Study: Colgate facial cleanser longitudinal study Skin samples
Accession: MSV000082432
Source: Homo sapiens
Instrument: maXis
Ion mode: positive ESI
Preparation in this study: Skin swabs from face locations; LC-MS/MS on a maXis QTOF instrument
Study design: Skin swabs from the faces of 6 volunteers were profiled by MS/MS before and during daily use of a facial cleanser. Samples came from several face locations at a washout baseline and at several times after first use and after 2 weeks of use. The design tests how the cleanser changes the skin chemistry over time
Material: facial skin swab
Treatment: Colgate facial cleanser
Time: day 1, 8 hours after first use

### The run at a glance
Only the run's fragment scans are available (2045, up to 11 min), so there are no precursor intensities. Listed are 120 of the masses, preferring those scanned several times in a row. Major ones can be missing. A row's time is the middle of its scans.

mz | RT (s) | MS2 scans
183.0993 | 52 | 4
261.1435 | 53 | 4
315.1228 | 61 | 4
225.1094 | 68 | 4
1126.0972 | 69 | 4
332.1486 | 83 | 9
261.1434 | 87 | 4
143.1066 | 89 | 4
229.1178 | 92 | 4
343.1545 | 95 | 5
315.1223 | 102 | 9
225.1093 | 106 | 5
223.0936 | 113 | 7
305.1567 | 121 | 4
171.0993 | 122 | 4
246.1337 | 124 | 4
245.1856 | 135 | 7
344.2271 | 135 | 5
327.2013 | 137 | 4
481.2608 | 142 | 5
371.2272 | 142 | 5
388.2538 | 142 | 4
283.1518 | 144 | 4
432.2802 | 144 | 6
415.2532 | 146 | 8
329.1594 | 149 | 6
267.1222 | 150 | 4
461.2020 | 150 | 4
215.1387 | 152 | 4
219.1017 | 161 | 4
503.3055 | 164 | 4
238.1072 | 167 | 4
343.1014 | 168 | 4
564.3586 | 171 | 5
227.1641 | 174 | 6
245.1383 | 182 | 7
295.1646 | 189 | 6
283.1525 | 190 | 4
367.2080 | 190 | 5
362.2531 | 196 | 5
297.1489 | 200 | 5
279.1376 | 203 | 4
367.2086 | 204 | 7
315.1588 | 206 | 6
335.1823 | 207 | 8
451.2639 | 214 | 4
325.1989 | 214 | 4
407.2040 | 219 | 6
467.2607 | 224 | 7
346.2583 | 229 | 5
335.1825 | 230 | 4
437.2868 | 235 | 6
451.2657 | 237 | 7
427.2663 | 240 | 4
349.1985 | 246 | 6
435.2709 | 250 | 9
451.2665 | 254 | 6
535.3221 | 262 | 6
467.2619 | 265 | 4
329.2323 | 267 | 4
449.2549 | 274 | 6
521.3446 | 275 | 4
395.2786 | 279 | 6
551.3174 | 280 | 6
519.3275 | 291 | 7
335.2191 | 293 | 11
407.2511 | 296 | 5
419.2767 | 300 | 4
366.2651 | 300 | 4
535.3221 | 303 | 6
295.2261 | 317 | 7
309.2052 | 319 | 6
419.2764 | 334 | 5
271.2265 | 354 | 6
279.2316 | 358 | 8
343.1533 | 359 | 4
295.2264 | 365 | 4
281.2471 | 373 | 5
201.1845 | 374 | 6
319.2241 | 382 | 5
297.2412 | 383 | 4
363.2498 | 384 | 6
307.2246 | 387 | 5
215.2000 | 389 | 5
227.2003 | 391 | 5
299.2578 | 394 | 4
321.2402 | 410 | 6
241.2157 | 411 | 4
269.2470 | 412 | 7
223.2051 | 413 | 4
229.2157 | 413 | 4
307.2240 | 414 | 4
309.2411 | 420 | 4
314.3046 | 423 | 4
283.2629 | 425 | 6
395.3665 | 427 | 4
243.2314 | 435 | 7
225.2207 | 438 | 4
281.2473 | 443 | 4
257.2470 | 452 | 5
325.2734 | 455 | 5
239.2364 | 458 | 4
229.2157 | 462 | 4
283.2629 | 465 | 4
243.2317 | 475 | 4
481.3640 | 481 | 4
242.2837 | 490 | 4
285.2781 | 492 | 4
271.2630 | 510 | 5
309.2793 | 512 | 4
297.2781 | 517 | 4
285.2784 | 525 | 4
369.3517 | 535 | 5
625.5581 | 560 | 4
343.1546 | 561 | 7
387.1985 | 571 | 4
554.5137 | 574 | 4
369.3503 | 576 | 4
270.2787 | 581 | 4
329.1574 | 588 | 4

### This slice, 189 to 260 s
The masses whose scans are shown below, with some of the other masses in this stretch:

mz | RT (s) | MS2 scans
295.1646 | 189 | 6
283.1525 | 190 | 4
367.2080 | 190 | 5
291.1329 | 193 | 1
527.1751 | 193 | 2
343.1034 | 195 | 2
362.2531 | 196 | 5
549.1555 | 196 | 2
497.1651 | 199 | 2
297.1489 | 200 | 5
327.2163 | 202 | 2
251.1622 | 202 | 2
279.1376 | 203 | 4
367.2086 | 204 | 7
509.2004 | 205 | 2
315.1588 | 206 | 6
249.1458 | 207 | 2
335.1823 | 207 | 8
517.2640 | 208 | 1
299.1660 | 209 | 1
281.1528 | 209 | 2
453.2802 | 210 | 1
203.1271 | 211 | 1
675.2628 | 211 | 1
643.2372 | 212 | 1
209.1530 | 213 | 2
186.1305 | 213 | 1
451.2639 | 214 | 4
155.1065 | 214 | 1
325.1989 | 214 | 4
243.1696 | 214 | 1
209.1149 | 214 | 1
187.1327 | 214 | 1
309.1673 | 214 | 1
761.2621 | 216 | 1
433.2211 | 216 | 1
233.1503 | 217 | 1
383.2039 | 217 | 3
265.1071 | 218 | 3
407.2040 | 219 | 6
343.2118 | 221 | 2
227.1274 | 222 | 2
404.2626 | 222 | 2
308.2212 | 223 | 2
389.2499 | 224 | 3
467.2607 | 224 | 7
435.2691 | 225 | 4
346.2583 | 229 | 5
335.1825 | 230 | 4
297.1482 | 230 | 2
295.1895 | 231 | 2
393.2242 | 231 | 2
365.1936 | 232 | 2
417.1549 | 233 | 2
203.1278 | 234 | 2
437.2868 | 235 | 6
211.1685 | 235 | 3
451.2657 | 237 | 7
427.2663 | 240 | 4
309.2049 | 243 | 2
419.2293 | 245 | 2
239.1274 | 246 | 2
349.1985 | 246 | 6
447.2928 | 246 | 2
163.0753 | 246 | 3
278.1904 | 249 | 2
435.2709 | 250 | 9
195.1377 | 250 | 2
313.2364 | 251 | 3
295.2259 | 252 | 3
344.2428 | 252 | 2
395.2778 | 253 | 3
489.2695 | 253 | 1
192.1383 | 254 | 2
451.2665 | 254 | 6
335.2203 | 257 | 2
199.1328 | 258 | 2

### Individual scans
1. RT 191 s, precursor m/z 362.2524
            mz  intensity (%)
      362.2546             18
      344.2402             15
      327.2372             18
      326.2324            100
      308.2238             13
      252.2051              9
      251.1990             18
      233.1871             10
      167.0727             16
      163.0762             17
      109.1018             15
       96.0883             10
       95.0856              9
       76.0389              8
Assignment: C18H36NO6+; most likely C18H35NO6 as [M+H]+. No structure assigned. Class: Carboxylic acids and derivatives.
Peaks:
- 76.0389 C2H6NO2+
- 95.0856 C7H11+
- 109.1018 C8H13+
- 163.0762 C10H11O2+
- 251.1990 C16H27O2+
- 308.2238 C18H30NO3+ (loss of 3 H2O)
- 326.2324 C18H32NO4+ (loss of 2 H2O)
- 344.2402 C18H34NO5+ (loss of H2O)
- 362.2546 C18H36NO6+ (precursor)
Chance of each structure for C18H35NO6 [M+H]+:
- O=C(O)CNC(=O)CCCCCCCC(O)C(O)CCCCCCO (in silico), p=17%
- other, p=83%

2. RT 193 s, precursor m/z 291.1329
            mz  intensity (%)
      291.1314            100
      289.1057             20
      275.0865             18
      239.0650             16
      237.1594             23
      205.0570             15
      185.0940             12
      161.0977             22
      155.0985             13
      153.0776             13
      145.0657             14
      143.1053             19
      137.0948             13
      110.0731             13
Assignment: Tentative composition C15H19N2O4+. This ion alone may not settle the call.

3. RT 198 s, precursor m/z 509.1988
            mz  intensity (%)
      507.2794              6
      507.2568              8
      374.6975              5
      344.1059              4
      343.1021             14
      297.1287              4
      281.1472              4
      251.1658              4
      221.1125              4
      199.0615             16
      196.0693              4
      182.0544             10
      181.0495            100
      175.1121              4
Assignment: C25H33O11+; most likely C25H32O11 as [M+H]+. No structure assigned.
Peaks:
- 175.1121 C12H15O+
- 181.0495 C9H9O4+
- 199.0615 C9H11O5+
- 251.1658 C15H23O3+
- 343.1021 C15H19O9+

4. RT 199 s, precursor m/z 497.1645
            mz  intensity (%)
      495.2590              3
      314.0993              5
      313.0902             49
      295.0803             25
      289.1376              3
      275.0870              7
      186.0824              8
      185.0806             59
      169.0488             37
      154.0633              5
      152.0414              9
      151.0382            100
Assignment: C23H29O12+; most likely C23H28O12 as [M+H]+. No structure assigned. Class: Tannins.
Peaks:
- 151.0382 C8H7O3+
- 169.0488 C8H9O4+
- 185.0806 C9H13O4+
- 295.0803 C14H15O7+
- 313.0902 C14H17O8+
Chance of each structure for C23H28O12 [M+H]+:
- COc1cc(C(=O)OCC2OC(Oc3cc(OC)c(OC)c(OC)c3)C(O)C(O)C2O)ccc1O, p=52%
- other, p=48%

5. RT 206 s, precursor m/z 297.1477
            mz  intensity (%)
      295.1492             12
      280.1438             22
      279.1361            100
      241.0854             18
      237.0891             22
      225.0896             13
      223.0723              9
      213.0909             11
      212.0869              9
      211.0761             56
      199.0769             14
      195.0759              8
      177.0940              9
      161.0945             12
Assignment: C19H21O3+; most likely C19H20O3 as [M+H]+. No structure assigned.
Peaks:
- 199.0769 C13H11O2+ (loss of C6H10O)
- 211.0761 C14H11O2+ (loss of C5H10O)
- 213.0909 C14H13O2+ (loss of C5H8O)
- 225.0896 C15H13O2+ (loss of C4H8O)
- 237.0891 C16H13O2+ (loss of C3H8O)
- 241.0854 C15H13O3+ (loss of C4H8)
- 279.1361 C19H19O2+ (loss of H2O)
Chance of each structure for C19H20O3 [M+H]+:
- Acerogenin L, O=C1CCCCc2ccc(cc2)Oc2cc(ccc2O)CC1, p=11%
- Oc1ccc2cc1Oc1ccc(cc1)CCC(O)CCC=C2 (in silico), p=5%
- other, p=84%

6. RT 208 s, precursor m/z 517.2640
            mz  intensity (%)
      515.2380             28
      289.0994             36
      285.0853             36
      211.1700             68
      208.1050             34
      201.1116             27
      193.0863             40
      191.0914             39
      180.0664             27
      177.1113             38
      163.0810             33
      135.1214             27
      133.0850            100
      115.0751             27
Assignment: Tentative composition C25H41O11+. A better scan would help confirm this. Some main peaks are unassigned, so the spectrum may be mixed.

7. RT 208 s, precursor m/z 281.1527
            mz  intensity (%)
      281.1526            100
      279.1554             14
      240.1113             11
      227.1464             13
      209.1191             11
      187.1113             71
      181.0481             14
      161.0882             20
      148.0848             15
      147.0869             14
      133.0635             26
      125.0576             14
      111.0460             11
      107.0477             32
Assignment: Tentative composition C19H21O2+.

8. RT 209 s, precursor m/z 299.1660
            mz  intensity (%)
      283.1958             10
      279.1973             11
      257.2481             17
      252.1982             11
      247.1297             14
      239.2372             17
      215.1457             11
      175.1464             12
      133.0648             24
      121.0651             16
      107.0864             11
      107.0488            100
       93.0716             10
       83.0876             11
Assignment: Tentative composition C19H23O3+. A better scan would help confirm this.
Peaks:
- 107.0488 C7H7O+
- 107.0864 C8H11+
- 121.0651 C8H9O+
- 133.0648 C9H9O+

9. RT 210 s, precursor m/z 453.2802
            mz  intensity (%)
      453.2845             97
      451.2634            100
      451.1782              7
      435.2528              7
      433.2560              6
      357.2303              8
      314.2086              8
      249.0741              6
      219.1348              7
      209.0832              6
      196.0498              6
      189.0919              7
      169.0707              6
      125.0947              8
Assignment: Tentative composition C25H41O7+. A better scan would help confirm this.

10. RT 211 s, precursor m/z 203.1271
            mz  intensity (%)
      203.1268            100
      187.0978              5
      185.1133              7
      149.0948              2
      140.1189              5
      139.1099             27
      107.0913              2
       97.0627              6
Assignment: C10H19O4+; most likely C10H18O4 as [M+H]+. No structure assigned.

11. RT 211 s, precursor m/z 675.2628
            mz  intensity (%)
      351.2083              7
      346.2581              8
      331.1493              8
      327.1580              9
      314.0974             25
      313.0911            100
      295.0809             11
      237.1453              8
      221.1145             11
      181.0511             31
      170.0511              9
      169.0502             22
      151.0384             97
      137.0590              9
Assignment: Tentatively COc1cc(CC(CO)C(CO)Cc2ccc(OC3OC(COC(=O)c4ccc(O)c(OC)c4)C(O)C(O)C3O)c(OC)c2)ccc1O or a related isomer (C34H42O14, [M+H]+). Class: Lignan glycosides.
Peaks:
- 137.0590 C8H9O2+
- 151.0384 C8H7O3+
- 169.0502 C8H9O4+
- 295.0809 C14H15O7+
- 313.0911 C14H17O8+
- 327.1580 C20H23O4+
- 331.1493 C26H19+
- 351.2083 C27H27+
Chance of each structure for C34H42O14 [M+H]+:
- COc1cc(CC(CO)C(CO)Cc2ccc(OC3OC(COC(=O)c4ccc(O)c(OC)c4)C(O)C(O)C3O)c(OC)c2)ccc1O, p=44%
- other, p=56%

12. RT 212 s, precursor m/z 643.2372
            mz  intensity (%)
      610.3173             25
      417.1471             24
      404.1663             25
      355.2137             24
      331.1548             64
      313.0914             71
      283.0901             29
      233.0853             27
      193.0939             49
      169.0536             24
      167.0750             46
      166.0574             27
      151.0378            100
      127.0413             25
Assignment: Tentative composition C33H39O13+. A better scan would help confirm this.

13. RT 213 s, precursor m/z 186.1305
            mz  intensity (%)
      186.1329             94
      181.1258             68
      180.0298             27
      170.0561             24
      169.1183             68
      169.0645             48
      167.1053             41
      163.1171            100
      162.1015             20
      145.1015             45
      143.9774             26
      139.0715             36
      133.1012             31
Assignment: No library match. Formula: undetermined.

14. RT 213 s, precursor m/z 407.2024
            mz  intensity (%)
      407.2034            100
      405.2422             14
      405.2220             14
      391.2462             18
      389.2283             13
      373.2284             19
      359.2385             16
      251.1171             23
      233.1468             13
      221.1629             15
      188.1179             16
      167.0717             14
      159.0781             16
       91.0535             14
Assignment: Tentative composition C22H31O7+. A better scan would help confirm this.

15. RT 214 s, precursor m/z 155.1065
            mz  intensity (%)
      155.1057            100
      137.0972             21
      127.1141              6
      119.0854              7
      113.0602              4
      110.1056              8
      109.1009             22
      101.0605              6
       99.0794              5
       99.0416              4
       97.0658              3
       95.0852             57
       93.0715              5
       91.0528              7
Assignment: The ion is C9H15O2+.
Peaks:
- 95.0852 C7H11+ (loss of C2H4O2)
- 97.0658 C6H9O+ (loss of C3H6O)
- 99.0794 C6H11O+ (loss of C3H4O)
- 101.0605 C5H9O2+ (loss of C4H6)
- 109.1009 C8H13+ (loss of CH2O2)
- 113.0602 C6H9O2+ (loss of C3H6)
- 119.0854 C9H11+ (loss of 2 H2O)
- 137.0972 C9H13O+ (loss of H2O)
- 155.1057 C9H15O2+ (precursor)

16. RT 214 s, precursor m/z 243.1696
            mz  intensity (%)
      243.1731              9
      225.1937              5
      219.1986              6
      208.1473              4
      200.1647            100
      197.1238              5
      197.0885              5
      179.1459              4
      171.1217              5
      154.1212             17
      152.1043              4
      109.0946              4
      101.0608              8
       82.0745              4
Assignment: Tentative composition C12H23N2O3+. A better scan would help confirm this.
Peaks:
- 101.0608 C5H9O2+
- 154.1212 C9H16NO+ (loss of C3H7NO2)
- 200.1647 C11H22NO2+ (loss of HNCO)
- 243.1731 C12H23N2O3+ (precursor)

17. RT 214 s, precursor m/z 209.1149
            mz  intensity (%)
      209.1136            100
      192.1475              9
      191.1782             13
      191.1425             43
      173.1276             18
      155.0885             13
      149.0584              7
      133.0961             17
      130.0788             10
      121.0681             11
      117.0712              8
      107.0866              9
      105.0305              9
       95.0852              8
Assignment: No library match. Formula: undetermined. By mass alone: 95.0852 C7H11+.

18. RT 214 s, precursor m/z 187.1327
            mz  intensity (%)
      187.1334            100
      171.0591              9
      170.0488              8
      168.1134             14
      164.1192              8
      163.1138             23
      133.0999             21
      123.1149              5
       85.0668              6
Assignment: The ion is C10H19O3+. A better scan would help confirm this.

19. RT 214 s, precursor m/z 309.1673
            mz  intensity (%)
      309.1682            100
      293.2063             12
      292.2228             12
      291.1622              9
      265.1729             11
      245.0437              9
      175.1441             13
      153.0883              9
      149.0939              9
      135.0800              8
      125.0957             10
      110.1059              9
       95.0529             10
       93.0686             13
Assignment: Tentative composition C17H25O5+. The call may need more than this one scan.

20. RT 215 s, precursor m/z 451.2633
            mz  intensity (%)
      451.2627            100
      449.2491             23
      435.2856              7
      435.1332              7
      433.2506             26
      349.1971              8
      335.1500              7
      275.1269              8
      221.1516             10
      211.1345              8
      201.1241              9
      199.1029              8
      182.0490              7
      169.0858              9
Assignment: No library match. Formula candidates: C24H39N2O4S+ 0.08.

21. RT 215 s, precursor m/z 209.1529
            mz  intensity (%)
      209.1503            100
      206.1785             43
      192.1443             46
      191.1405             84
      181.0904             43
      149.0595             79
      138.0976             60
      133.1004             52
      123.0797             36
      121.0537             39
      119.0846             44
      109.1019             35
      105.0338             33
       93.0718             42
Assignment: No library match. Formula: undetermined. By mass alone: 109.1019 C8H13+.

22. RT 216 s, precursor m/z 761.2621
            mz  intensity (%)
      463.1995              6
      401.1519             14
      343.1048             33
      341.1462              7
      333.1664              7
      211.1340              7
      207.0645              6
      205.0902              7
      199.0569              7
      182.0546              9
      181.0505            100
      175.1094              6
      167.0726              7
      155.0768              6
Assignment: Tentative composition C37H45O17+. A better scan would help confirm this.
Peaks:
- 181.0505 C9H9O4+
- 207.0645 C11H11O4+
- 211.1340 C12H19O3+
- 341.1462 C13H25O10+
- 343.1048 C15H19O9+
- 401.1519 C29H21O2+

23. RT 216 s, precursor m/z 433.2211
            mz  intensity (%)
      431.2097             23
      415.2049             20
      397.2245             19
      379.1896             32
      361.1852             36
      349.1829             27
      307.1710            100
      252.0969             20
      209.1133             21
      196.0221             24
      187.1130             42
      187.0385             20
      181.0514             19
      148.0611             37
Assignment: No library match. Formula: undetermined. Precursor loses 3 H2O to 379.1896.

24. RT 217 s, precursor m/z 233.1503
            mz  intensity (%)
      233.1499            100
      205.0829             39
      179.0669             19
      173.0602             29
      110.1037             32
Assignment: Tentative composition C13H22NaO2+. This ion alone may not settle the call.

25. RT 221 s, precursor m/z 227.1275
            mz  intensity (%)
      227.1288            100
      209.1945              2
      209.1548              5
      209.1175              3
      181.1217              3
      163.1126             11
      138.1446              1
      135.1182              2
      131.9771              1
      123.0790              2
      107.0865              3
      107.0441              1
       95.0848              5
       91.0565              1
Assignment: The ion is C12H19O4+.
Peaks:
- 95.0848 C7H11+
- 107.0865 C8H11+
- 163.1126 C11H15O+ (loss of CH2O2 + H2O)
- 181.1217 C11H17O2+ (loss of CH2O2)
- 209.1175 C12H17O3+ (loss of H2O)
- 227.1288 C12H19O4+ (precursor)

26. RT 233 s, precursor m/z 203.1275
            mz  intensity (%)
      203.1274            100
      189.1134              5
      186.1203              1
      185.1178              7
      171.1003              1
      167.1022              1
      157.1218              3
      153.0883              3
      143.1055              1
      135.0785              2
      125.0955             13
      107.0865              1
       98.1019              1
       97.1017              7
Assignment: The ion is C10H19O4+.
Peaks:
- 97.1017 C7H13+
- 107.0865 C8H11+
- 125.0955 C8H13O+ (loss of C2H6O3)
- 143.1055 C8H15O2+ (loss of C2H4O2)
- 157.1218 C9H17O2+ (loss of CH2O2)
- 171.1003 C9H15O3+ (loss of CH4O)
- 185.1178 C10H17O3+ (loss of H2O)
- 189.1134 C9H17O4+ (loss of CH2)
- 203.1274 C10H19O4+ (precursor)

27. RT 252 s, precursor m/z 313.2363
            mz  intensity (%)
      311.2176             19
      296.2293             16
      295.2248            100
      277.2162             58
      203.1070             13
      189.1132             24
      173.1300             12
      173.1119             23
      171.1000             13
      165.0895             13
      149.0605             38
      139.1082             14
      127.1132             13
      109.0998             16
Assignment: The ion is C18H33O4+.
Peaks:
- 149.0605 C9H9O2+
- 189.1132 C9H17O4+
- 277.2162 C18H29O2+ (loss of 2 H2O)
- 295.2248 C18H31O3+ (loss of H2O)

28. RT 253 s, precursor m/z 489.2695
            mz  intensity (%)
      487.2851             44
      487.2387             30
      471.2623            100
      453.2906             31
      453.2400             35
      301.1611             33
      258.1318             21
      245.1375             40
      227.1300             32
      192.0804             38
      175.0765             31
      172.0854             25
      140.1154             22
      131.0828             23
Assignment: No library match. Formula: undetermined. Precursor loses H2O to 471.2623.

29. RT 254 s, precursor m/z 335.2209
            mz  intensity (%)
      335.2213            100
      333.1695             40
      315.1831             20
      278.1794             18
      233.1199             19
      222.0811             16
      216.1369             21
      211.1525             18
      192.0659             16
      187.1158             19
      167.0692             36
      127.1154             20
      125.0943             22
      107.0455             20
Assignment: Tentative composition C18H32NaO4+. This ion alone may not settle the call.

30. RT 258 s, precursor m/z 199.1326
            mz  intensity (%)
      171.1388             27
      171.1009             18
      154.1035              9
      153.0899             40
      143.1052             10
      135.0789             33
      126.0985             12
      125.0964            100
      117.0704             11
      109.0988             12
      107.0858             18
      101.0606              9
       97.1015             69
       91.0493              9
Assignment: The ion is C11H19O3+.
Peaks:
- 97.1015 C7H13+
- 101.0606 C5H9O2+ (loss of C6H10O)
- 107.0858 C8H11+ (loss of C3H8O3)
- 117.0704 C9H9+
- 125.0964 C8H13O+ (loss of C3H6O2)
- 143.1052 C8H15O2+ (loss of C3H4O)
- 153.0899 C9H13O2+ (loss of C2H6O)
- 171.1009 C9H15O3+ (loss of C2H4)
- 171.1388 C10H19O2+ (loss of CO)

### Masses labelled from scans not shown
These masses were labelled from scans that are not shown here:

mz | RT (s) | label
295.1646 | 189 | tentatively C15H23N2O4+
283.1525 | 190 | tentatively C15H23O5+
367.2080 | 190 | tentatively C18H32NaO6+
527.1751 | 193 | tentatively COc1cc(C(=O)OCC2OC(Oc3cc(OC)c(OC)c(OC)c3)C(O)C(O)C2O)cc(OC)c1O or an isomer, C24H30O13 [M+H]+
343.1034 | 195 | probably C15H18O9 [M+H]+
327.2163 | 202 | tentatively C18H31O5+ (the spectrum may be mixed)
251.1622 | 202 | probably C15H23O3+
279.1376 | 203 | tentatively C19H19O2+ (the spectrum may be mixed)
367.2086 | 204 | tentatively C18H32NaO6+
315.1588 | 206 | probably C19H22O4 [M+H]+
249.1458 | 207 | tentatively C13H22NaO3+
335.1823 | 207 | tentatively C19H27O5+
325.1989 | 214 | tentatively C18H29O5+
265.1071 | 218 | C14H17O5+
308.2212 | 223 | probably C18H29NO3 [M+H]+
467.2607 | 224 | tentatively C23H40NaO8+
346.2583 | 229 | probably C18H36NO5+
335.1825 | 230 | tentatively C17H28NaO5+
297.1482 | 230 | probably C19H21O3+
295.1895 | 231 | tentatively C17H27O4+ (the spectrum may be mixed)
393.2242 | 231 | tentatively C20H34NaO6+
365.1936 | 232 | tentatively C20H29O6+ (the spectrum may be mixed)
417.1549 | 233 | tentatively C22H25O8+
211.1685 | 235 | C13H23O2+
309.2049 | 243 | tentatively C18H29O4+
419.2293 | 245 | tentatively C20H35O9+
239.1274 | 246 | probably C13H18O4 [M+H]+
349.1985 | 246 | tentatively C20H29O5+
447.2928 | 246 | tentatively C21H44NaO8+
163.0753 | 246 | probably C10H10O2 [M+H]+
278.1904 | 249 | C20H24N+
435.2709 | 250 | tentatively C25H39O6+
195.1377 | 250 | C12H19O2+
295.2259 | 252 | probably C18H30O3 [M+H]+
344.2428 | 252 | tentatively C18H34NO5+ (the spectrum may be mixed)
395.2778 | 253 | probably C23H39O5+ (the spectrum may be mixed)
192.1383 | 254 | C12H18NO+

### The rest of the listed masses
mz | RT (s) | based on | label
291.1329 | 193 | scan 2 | tentatively C15H19N2O4+
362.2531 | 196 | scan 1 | probably C18H35NO6 [M+H]+
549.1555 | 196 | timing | probably [M+Na]+ of the molecule that gives 527.1751 (C24H30O13)
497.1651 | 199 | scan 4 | probably C23H28O12 [M+H]+
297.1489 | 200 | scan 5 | probably C19H20O3 [M+H]+
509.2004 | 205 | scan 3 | probably C25H32O11 [M+H]+
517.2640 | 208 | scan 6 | tentatively C25H41O11+ (the spectrum may be mixed)
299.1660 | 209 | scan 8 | tentatively C19H23O3+
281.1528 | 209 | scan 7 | tentatively C19H21O2+
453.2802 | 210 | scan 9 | tentatively C25H41O7+
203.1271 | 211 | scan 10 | probably C10H18O4 [M+H]+
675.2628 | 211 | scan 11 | tentatively COc1cc(CC(CO)C(CO)Cc2ccc(OC3OC(COC(=O)c4ccc(O)c(OC)c4)C(O)C(O)C3O)c(OC)c2)ccc1O or an isomer, C34H42O14 [M+H]+
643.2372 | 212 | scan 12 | tentatively C33H39O13+
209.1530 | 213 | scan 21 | no label
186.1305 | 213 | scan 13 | no label
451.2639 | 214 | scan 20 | no label
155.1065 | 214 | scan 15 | C9H15O2+
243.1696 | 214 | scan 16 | tentatively C12H23N2O3+
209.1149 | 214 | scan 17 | no label
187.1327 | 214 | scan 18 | probably C10H19O3+
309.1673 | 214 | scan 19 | tentatively C17H25O5+
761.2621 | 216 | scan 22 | tentatively C37H45O17+
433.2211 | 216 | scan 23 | no label
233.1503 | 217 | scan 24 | tentatively C13H22NaO2+
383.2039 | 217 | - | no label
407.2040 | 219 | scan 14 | tentatively C22H31O7+
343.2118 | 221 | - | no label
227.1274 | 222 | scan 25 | C12H19O4+
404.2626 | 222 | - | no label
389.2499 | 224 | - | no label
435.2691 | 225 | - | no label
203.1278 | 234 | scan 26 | C10H19O4+
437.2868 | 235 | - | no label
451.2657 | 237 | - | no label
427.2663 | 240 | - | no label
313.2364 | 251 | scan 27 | C18H33O4+
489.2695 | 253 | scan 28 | no label
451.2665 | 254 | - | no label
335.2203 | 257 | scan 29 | tentatively C18H32NaO4+
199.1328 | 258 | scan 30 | C11H19O3+

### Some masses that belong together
- At 193 s, 2 masses probably come from one molecule, tentatively COc1cc(C(=O)OCC2OC(Oc3cc(OC)c(OC)c(OC)c3)C(O)C(O)C2O)cc(OC)c1O or an isomer (C24H30O13): 527.1751 [M+H]+ and 549.1555 [M+Na]+.